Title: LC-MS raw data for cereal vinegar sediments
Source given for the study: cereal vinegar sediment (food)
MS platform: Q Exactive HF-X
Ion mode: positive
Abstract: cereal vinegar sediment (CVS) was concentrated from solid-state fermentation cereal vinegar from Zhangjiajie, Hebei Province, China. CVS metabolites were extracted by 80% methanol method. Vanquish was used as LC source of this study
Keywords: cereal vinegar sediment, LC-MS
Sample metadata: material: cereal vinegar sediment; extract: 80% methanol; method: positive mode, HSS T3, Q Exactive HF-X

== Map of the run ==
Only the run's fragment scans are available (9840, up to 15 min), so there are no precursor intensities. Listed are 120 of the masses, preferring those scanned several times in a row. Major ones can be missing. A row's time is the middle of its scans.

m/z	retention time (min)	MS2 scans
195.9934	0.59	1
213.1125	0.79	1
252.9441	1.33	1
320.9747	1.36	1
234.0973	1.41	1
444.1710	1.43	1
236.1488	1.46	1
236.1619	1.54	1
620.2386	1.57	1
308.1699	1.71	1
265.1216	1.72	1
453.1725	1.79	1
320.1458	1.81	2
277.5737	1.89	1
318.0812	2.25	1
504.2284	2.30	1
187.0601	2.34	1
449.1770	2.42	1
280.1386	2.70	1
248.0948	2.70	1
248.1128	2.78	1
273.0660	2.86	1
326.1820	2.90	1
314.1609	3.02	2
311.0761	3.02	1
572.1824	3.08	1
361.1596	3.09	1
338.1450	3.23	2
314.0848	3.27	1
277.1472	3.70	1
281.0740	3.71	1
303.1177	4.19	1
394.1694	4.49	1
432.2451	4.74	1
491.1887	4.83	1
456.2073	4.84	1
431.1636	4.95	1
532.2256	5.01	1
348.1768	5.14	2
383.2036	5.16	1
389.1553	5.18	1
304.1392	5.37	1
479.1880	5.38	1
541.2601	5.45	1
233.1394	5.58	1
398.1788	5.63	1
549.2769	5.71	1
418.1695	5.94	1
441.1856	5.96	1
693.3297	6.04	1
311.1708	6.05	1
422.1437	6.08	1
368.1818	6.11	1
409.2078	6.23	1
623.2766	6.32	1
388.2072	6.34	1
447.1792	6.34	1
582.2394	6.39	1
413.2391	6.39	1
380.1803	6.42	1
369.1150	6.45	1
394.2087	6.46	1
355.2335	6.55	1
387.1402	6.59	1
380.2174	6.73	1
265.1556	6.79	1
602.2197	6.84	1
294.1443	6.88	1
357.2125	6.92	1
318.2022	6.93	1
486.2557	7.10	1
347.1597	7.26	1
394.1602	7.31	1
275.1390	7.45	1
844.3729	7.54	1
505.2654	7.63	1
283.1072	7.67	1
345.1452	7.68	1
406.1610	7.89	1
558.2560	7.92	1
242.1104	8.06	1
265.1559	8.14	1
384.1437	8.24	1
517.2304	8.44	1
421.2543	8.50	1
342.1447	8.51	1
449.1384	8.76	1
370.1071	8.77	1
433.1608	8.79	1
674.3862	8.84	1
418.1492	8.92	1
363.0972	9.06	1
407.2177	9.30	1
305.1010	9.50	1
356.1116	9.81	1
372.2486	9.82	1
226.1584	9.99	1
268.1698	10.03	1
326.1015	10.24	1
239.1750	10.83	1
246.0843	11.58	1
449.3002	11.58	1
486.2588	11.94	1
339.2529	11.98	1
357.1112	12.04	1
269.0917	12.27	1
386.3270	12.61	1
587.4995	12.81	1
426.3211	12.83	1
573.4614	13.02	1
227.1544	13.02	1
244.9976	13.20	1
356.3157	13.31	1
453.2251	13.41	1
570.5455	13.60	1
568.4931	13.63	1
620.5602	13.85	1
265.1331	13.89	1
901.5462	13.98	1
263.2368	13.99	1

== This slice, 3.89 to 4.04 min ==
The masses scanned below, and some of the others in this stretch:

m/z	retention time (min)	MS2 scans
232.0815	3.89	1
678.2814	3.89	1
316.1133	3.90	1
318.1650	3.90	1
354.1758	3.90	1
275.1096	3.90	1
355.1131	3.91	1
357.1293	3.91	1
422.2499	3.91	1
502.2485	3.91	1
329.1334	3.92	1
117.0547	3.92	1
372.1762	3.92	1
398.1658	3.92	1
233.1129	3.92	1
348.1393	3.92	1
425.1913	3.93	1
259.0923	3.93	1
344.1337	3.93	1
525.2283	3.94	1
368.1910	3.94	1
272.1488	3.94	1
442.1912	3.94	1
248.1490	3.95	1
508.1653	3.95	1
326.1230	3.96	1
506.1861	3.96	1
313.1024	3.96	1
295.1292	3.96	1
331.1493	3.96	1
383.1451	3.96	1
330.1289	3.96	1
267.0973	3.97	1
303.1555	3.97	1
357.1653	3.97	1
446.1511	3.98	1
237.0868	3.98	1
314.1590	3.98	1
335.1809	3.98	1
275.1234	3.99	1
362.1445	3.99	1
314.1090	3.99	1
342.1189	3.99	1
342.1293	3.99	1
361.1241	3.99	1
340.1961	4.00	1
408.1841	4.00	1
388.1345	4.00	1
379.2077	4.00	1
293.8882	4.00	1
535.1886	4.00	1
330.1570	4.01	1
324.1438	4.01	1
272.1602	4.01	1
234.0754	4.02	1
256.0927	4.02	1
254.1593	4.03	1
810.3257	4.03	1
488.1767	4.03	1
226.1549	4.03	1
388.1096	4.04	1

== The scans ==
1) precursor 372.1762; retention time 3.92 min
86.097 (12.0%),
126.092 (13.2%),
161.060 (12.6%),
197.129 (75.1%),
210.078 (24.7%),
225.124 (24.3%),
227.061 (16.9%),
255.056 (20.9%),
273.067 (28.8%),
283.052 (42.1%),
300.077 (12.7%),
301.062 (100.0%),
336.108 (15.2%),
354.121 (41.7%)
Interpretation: Tentative composition C16H26N3O7+.

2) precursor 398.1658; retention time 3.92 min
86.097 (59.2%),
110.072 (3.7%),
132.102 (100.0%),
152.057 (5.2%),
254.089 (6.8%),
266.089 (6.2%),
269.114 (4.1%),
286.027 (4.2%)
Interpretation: Low-mass fragments fit 132.102 C6H14NO2+, 86.097 C5H12N+. Often a marker: 86.097 (leucine or isoleucine immonium); isomers are possible.

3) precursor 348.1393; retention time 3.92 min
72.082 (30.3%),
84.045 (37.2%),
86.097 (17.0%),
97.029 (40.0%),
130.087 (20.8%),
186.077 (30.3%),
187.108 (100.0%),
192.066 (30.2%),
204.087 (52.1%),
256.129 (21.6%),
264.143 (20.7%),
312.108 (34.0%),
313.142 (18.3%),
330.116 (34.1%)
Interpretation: Low-mass fragments fit 130.087 C6H12NO2+, 97.029 C5H5O2+, 86.097 C5H12N+, 84.045 C4H6NO+. Often a marker: 86.097 (leucine or isoleucine immonium), 84.045 (glutamate or glutamine fragment); isomers are possible.

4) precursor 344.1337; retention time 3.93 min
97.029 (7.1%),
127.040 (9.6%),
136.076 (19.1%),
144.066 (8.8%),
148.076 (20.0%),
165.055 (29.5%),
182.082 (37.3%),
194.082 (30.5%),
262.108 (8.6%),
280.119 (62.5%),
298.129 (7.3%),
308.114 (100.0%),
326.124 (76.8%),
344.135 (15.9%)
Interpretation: Ion formula C15H22NO8+; adduct and structure open. Estimated probability 1.00.
Peak formulas, by exact mass:
- 97.029: C5H5O2+
- 127.040: C6H7O3+
- 136.076: C8H10NO+
- 144.066: C6H10NO3+
- 148.076: C9H10NO+
- 165.055: C9H9O3+
- 182.082: C9H12NO3+
- 194.082: C10H12NO3+
- 262.108: C14H16NO4+
- 280.119: C14H18NO5+ (loss of CH2O2 + H2O)
- 298.129: C14H20NO6+ (loss of CH2O2)
- 308.114: C15H18NO6+ (loss of 2 H2O)
- 326.124: C15H20NO7+ (loss of H2O)
- 344.135: C15H22NO8+ (precursor)

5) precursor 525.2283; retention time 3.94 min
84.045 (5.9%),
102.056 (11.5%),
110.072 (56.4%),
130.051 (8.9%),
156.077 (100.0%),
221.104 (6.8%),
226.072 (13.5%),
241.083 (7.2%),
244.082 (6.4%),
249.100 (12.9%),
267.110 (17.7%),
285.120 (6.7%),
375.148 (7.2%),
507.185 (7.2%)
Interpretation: Low-mass fragments fit 156.077 C6H10N3O2+, 130.051 C5H8NO3+, 110.072 C5H8N3+, 102.056 C4H8NO2+, 84.045 C4H6NO+. Often a marker: 110.072 (histidine immonium); isomers are possible.

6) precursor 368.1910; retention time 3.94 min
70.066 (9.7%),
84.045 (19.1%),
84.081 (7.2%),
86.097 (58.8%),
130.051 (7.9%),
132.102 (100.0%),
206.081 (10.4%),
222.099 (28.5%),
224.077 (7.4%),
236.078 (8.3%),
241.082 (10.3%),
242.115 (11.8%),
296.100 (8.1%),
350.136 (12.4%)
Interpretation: Ranked ion formulas (unconfirmed): C15H30NO9+, score 0.66. Under C15H30NO9+: peaks explained: 296.100 C10H18NO9+, 236.078 C8H14NO7+, 224.077 C7H14NO7+, 222.099 C8H16NO6+.

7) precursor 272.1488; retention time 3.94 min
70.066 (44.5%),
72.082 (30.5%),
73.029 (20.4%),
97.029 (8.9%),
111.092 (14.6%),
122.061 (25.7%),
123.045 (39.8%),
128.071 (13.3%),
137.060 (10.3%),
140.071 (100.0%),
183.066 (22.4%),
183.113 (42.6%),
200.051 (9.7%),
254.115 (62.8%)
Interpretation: Tentative composition C13H22NO5+. Estimated probability 0.72.
Peak formulas, by exact mass:
- 70.066: C4H8N+
- 72.082: C4H10N+
- 73.029: C3H5O2+
- 97.029: C5H5O2+
- 122.061: C7H8NO+
- 123.045: C7H7O2+
- 128.071: C6H10NO2+
- 137.060: C8H9O2+
- 140.071: C7H10NO2+
- 183.066: C9H11O4+ (loss of C4H11NO)

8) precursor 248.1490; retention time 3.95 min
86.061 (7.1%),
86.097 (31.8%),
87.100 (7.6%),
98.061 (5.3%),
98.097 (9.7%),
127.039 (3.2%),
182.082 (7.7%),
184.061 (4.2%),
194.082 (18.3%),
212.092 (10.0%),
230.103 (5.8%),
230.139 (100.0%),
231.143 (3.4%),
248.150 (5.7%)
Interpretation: Ion formula C11H22NO5+; adduct and structure open. Estimated probability 1.00.
Peak formulas, by exact mass:
- 86.061: C4H8NO+
- 86.097: C5H12N+
- 98.061: C5H8NO+
- 98.097: C6H12N+
- 182.082: C9H12NO3+
- 230.139: C11H20NO4+ (loss of H2O)
- 248.150: C11H22NO5+ (precursor)

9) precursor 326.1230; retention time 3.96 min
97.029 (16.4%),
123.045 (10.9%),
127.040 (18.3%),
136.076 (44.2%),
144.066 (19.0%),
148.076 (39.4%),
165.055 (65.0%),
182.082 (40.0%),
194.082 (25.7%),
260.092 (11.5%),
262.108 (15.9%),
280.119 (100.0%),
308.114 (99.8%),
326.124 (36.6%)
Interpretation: Ion formula C15H20NO7+; adduct and structure open. Estimated probability 1.00. Likely class: Carboxylic acids and derivatives.
Peak formulas, by exact mass:
- 97.029: C5H5O2+
- 123.045: C7H7O2+
- 127.040: C6H7O3+
- 136.076: C8H10NO+
- 144.066: C6H10NO3+
- 148.076: C9H10NO+
- 165.055: C9H9O3+
- 182.082: C9H12NO3+
- 194.082: C10H12NO3+
- 260.092: C14H14NO4+
- 262.108: C14H16NO4+ (loss of CH2O2 + H2O)
- 280.119: C14H18NO5+ (loss of CH2O2)
- 308.114: C15H18NO6+ (loss of H2O)
- 326.124: C15H20NO7+ (precursor)

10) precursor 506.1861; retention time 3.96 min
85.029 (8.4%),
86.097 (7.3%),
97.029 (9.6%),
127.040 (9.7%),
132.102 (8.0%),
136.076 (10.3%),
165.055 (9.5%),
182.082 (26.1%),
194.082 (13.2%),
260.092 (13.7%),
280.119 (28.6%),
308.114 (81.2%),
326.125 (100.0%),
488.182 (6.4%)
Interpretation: Likely formula C21H31NO13 ([M+H]+, ion C21H32NO13+). Estimated probability 0.98.
Peak formulas, by exact mass:
- 85.029: C4H5O2+
- 86.097: C5H12N+
- 97.029: C5H5O2+
- 127.040: C6H7O3+
- 132.102: C6H14NO2+
- 136.076: C8H10NO+
- 165.055: C9H9O3+
- 182.082: C9H12NO3+
- 194.082: C10H12NO3+
- 260.092: C14H14NO4+
- 280.119: C14H18NO5+
- 308.114: C15H18NO6+
- 326.125: C15H20NO7+

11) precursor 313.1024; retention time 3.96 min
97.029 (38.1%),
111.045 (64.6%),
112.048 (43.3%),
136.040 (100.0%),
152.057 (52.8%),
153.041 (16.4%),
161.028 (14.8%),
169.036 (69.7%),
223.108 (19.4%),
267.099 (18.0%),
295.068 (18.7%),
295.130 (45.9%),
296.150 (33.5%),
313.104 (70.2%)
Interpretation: Tentative composition C13H17N2O7+. Estimated probability 0.72.
Peak formulas, by exact mass:
- 97.029: C5H5O2+
- 111.045: C6H7O2+
- 136.040: C7H6NO2+
- 223.108: C11H15N2O3+ (loss of C2H2O4)
- 267.099: C12H15N2O5+ (loss of CH2O2)
- 313.104: C13H17N2O7+ (precursor)

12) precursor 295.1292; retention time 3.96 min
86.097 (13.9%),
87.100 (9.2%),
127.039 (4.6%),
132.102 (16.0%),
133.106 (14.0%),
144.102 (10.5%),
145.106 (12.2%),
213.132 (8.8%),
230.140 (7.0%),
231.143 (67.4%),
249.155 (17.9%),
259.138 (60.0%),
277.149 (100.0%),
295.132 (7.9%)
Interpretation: Low-mass fragments fit 144.102 C7H14NO2+, 132.102 C6H14NO2+, 86.097 C5H12N+.

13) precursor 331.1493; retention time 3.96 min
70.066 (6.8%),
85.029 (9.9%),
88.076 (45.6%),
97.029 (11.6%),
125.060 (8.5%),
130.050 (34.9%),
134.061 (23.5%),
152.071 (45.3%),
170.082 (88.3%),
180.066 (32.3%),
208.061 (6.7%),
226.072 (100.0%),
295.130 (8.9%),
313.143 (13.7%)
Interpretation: Ion formula C14H23N2O7+; adduct and structure open. Estimated probability 0.98.
Peak formulas, by exact mass:
- 70.066: C4H8N+
- 85.029: C4H5O2+
- 88.076: C4H10NO+
- 97.029: C5H5O2+
- 125.060: C7H9O2+
- 130.050: C5H8NO3+
- 134.061: C8H8NO+
- 152.071: C8H10NO2+
- 170.082: C8H12NO3+
- 180.066: C9H10NO3+
- 226.072: C10H12NO5+
- 295.130: C14H19N2O5+ (loss of 2 H2O)

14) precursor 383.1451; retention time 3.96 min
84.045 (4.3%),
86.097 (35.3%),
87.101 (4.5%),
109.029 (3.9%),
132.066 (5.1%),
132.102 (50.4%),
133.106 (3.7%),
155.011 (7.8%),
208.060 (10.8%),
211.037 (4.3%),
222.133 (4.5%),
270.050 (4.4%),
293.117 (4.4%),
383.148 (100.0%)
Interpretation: Low-mass fragments fit 132.102 C6H14NO2+, 132.066 C5H10NO3+, 109.029 C6H5O2+, 86.097 C5H12N+, 84.045 C4H6NO+. Often a marker: 86.097 (leucine or isoleucine immonium); isomers are possible.

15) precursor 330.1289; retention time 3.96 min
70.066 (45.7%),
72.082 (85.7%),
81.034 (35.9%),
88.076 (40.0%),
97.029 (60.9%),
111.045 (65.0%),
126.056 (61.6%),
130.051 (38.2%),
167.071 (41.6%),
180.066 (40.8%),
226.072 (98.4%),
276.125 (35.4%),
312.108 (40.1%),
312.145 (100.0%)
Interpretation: Low-mass fragments fit 130.051 C5H8NO3+, 126.056 C6H8NO2+, 111.045 C6H7O2+, 97.029 C5H5O2+, 88.076 C4H10NO+, 81.034 C5H5O+, 72.082 C4H10N+.

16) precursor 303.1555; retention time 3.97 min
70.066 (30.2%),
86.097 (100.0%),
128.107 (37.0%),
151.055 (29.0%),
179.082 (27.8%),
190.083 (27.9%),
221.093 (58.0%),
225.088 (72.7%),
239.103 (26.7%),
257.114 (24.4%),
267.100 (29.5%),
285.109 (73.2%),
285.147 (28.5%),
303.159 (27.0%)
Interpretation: Precursor loses H2O to 285.147. Low-mass fragments fit 128.107 C7H14NO+, 86.097 C5H12N+, 70.066 C4H8N+. Often a marker: 86.097 (leucine or isoleucine immonium), 70.066 (proline immonium); isomers are possible.

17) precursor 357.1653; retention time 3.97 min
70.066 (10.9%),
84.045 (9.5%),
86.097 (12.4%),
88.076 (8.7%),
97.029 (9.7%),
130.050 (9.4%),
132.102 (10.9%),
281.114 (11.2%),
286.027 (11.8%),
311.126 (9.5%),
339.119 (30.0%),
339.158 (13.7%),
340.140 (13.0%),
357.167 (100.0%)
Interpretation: Precursor loses NH3 to 340.140, H2O to 339.158. Low-mass fragments fit 132.102 C6H14NO2+, 130.050 C5H8NO3+, 97.029 C5H5O2+, 88.076 C4H10NO+, 86.097 C5H12N+, 84.045 C4H6NO+, 70.066 C4H8N+. Often a marker: 86.097 (leucine or isoleucine immonium), 84.045 (glutamate or glutamine fragment), 70.066 (proline immonium); isomers are possible.

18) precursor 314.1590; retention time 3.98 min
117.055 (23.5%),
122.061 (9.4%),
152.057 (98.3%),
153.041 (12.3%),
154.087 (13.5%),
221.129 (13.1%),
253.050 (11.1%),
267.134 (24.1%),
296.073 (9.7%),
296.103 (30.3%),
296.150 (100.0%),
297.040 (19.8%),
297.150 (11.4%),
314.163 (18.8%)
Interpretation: Precursor loses H2O to 296.150. Low-mass fragments fit 154.087 C8H12NO2+, 122.061 C7H8NO+, 117.055 C5H9O3+.

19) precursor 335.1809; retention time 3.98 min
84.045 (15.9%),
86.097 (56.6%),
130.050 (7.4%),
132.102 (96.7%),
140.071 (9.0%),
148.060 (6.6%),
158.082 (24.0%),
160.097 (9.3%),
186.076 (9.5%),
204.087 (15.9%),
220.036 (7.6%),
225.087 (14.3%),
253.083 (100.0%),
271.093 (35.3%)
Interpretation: Precursor loses C8H13NO5 to 132.102. Low-mass fragments fit 160.097 C7H14NO3+, 158.082 C7H12NO3+, 140.071 C7H10NO2+, 132.102 C6H14NO2+, 86.097 C5H12N+. Often a marker: 86.097 (leucine or isoleucine immonium); isomers are possible.

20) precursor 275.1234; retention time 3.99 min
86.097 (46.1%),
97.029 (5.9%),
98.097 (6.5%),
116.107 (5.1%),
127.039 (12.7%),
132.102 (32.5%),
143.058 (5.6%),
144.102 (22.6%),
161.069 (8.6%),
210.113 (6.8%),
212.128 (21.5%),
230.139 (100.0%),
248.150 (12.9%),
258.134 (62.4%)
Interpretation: Ion formula C11H19N2O6+; adduct and structure open. This scan alone may not settle the call. Much of the strong signal is not assigned to this ion.

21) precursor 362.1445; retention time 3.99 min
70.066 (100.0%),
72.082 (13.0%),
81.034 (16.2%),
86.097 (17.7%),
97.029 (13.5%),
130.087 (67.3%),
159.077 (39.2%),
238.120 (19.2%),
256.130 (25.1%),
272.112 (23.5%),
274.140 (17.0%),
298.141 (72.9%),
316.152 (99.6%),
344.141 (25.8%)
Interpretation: Low-mass fragments fit 159.077 C6H11N2O3+, 130.087 C6H12NO2+, 97.029 C5H5O2+, 86.097 C5H12N+, 81.034 C5H5O+, 70.066 C4H8N+. Often a marker: 86.097 (leucine or isoleucine immonium), 70.066 (proline immonium); isomers are possible.

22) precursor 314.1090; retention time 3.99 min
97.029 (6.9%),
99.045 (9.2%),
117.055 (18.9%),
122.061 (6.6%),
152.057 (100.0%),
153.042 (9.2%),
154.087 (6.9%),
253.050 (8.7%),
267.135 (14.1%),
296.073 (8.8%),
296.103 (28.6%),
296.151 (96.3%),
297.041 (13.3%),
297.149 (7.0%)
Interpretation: Precursor loses C6H10O5 to 152.057. Low-mass fragments fit 117.055 C5H9O3+, 99.045 C5H7O2+, 97.029 C5H5O2+.

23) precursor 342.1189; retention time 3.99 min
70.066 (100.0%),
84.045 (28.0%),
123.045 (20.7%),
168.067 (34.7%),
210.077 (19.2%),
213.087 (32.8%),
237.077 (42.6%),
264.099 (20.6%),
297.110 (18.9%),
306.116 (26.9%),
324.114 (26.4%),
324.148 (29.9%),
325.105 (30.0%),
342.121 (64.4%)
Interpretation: Ranked ion formulas (unconfirmed): C15H20NO8+, score 0.12. Precursor loses C5H8O4 to 210.077. Low-mass fragments fit 168.067 C8H10NO3+, 123.045 C7H7O2+, 84.045 C4H6NO+, 70.066 C4H8N+. Often a marker: 84.045 (glutamate or glutamine fragment), 70.066 (proline immonium); isomers are possible.

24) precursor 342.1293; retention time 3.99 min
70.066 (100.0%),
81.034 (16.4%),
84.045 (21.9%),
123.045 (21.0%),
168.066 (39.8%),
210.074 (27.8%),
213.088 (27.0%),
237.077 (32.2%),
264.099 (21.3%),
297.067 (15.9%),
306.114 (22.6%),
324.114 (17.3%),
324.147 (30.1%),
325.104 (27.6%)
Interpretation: Likely formula C14H19N3O7 ([M+H]+, ion C14H20N3O7+). Estimated probability 0.73.
Peak formulas, by exact mass:
- 70.066: C4H8N+
- 81.034: C5H5O+
- 84.045: C4H6NO+
- 123.045: C7H7O2+
- 168.066: C8H10NO3+
- 210.074: C5H12N3O6+
- 213.088: C9H13N2O4+
- 237.077: C12H13O5+
- 264.099: C12H14N3O4+ (loss of C2H6O3)
- 325.104: C14H17N2O7+ (loss of NH3)

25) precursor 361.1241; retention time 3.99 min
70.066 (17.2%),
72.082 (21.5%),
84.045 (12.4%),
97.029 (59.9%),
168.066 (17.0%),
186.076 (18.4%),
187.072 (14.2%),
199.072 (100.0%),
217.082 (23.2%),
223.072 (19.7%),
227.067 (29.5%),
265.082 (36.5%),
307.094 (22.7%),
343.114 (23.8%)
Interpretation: Likely formula C14H20N2O9 ([M+H]+, ion C14H21N2O9+). Estimated probability 0.86.
Peak formulas, by exact mass:
- 70.066: C4H8N+
- 72.082: C4H10N+
- 84.045: C4H6NO+
- 97.029: C5H5O2+
- 168.066: C8H10NO3+
- 186.076: C8H12NO4+
- 187.072: C7H11N2O4+
- 199.072: C8H11N2O4+
- 217.082: C8H13N2O5+
- 223.072: C10H11N2O4+
- 227.067: C9H11N2O5+
- 265.082: C12H13N2O5+
- 307.094: C14H15N2O6+ (loss of 3 H2O)
- 343.114: C14H19N2O8+ (loss of H2O)

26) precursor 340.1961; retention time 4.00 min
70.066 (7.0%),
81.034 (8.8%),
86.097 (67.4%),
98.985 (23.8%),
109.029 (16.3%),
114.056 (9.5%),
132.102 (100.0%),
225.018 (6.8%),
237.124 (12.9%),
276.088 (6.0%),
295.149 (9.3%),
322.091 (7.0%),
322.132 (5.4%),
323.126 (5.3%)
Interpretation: Ranked ion formulas (unconfirmed): C14H30NO8+, score 0.45. Low-mass fragments fit 132.102 C6H14NO2+, 114.056 C5H8NO2+, 109.029 C6H5O2+, 86.097 C5H12N+, 81.034 C5H5O+, 70.066 C4H8N+. Often a marker: 86.097 (leucine or isoleucine immonium); isomers are possible.

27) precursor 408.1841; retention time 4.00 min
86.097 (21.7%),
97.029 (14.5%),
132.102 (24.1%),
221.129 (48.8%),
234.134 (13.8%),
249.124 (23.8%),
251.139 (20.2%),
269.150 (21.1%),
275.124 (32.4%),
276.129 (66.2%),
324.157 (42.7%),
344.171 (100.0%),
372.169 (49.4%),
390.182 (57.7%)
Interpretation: Low-mass fragments fit 132.102 C6H14NO2+, 97.029 C5H5O2+, 86.097 C5H12N+. Often a marker: 86.097 (leucine or isoleucine immonium); isomers are possible.

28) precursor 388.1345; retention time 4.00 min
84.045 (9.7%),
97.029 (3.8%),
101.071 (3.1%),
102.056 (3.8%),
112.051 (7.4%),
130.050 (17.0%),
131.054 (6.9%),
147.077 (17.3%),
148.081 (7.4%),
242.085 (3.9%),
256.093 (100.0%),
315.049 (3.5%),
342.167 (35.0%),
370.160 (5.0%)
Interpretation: Precursor loses C5H8O4 to 256.093. Low-mass fragments fit 147.077 C5H11N2O3+, 130.050 C5H8NO3+, 112.051 C4H6N3O+, 84.045 C4H6NO+.

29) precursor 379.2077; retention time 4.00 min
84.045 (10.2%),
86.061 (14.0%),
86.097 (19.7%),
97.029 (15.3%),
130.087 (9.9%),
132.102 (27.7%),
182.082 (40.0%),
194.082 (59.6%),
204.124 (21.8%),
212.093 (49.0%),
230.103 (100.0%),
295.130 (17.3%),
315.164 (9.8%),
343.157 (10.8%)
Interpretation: Ranked ion formulas (unconfirmed): C16H31N2O8+, score 0.23. Low-mass fragments fit 132.102 C6H14NO2+, 130.087 C6H12NO2+, 97.029 C5H5O2+, 86.097 C5H12N+, 86.061 C4H8NO+, 84.045 C4H6NO+. Often a marker: 86.097 (leucine or isoleucine immonium); isomers are possible.

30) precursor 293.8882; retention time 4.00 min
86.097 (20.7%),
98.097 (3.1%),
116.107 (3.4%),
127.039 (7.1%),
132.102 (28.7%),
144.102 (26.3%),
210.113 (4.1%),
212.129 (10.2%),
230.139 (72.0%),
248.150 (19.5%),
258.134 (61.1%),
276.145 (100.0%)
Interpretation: Low-mass fragments fit 86.097 C5H12N+. Often a marker: 86.097 (leucine or isoleucine immonium); isomers are possible.

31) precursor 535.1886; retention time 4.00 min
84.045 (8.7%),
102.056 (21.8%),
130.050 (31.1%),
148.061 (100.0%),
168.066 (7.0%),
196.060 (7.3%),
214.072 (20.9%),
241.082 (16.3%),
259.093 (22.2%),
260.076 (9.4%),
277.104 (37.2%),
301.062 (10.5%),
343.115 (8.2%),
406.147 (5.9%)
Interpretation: Likely formula C20H30N4O13 ([M+H]+, ion C20H31N4O13+). Estimated probability 0.99. Likely class: Carboxylic acids and derivatives.
Peak formulas, by exact mass:
- 84.045: C4H6NO+
- 102.056: C4H8NO2+
- 130.050: C5H8NO3+
- 148.061: C5H10NO4+
- 168.066: C8H10NO3+
- 214.072: C9H12NO5+
- 241.082: C10H13N2O5+
- 259.093: C10H15N2O6+
- 277.104: C10H17N2O7+
- 343.115: C14H19N2O8+
- 406.147: C15H24N3O10+
Chance of each structure for C20H30N4O13 [M+H]+:
- NC(CCC(=O)NC(CCC(=O)NC(CCC(=O)NC(CCC(=O)O)C(=O)O)C(=O)O)C(=O)O)C(=O)O (in silico) (0.15)
- NC(CCC(=O)NC(CCC(=O)NC(CCC(=O)O)C(=O)NC(CCC(=O)O)C(=O)O)C(=O)O)C(=O)O (0.14)
- NC(CCC(=O)NC(CCC(=O)O)C(=O)NC(CCC(=O)NC(CCC(=O)O)C(=O)O)C(=O)O)C(=O)O (0.10)
- none of these (0.61)

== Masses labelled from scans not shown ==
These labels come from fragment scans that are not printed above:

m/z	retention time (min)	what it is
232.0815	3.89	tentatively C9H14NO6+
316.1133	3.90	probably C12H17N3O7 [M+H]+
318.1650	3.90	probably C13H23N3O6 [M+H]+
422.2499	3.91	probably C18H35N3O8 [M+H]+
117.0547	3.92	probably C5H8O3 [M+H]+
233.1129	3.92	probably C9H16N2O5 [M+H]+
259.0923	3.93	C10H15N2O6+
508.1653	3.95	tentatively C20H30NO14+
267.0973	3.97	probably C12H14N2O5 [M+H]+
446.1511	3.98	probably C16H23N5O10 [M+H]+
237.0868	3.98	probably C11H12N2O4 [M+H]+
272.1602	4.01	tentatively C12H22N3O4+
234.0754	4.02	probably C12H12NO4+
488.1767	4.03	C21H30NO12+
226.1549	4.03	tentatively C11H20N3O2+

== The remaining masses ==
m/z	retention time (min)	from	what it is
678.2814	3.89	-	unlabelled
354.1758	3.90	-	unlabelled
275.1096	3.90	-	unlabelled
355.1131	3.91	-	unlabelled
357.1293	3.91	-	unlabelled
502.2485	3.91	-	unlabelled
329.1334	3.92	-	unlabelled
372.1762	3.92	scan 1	tentatively C16H26N3O7+
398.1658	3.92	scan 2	unlabelled
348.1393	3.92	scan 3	unlabelled
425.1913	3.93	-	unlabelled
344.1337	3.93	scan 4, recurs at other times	C15H22NO8+ (perhaps background, or a peak's tail)
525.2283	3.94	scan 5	unlabelled
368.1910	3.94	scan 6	unlabelled
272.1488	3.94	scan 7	tentatively C13H22NO5+
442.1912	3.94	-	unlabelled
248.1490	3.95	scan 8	C11H22NO5+
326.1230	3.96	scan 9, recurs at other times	C15H20NO7+ (perhaps background, or a peak's tail)
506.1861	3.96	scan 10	probably C21H31NO13 [M+H]+
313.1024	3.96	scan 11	tentatively C13H17N2O7+
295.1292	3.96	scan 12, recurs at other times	unlabelled (perhaps background, or a peak's tail)
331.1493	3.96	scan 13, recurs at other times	C14H23N2O7+ (perhaps background, or a peak's tail)
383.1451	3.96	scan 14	unlabelled
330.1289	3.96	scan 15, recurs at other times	unlabelled (perhaps background, or a peak's tail)
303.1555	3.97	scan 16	unlabelled
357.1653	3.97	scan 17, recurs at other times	unlabelled (perhaps background, or a peak's tail)
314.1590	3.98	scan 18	unlabelled
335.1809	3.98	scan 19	unlabelled
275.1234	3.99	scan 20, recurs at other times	probably C11H19N2O6+ (the spectrum may be mixed) (perhaps background, or a peak's tail)
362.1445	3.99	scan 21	unlabelled
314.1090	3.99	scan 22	unlabelled
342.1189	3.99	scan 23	unlabelled
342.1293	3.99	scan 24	probably C14H19N3O7 [M+H]+
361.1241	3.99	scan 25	probably C14H20N2O9 [M+H]+
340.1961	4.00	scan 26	unlabelled
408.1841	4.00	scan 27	unlabelled
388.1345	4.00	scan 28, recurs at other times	unlabelled (perhaps background, or a peak's tail)
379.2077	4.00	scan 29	unlabelled
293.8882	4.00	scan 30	unlabelled
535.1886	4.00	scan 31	probably C20H30N4O13 [M+H]+
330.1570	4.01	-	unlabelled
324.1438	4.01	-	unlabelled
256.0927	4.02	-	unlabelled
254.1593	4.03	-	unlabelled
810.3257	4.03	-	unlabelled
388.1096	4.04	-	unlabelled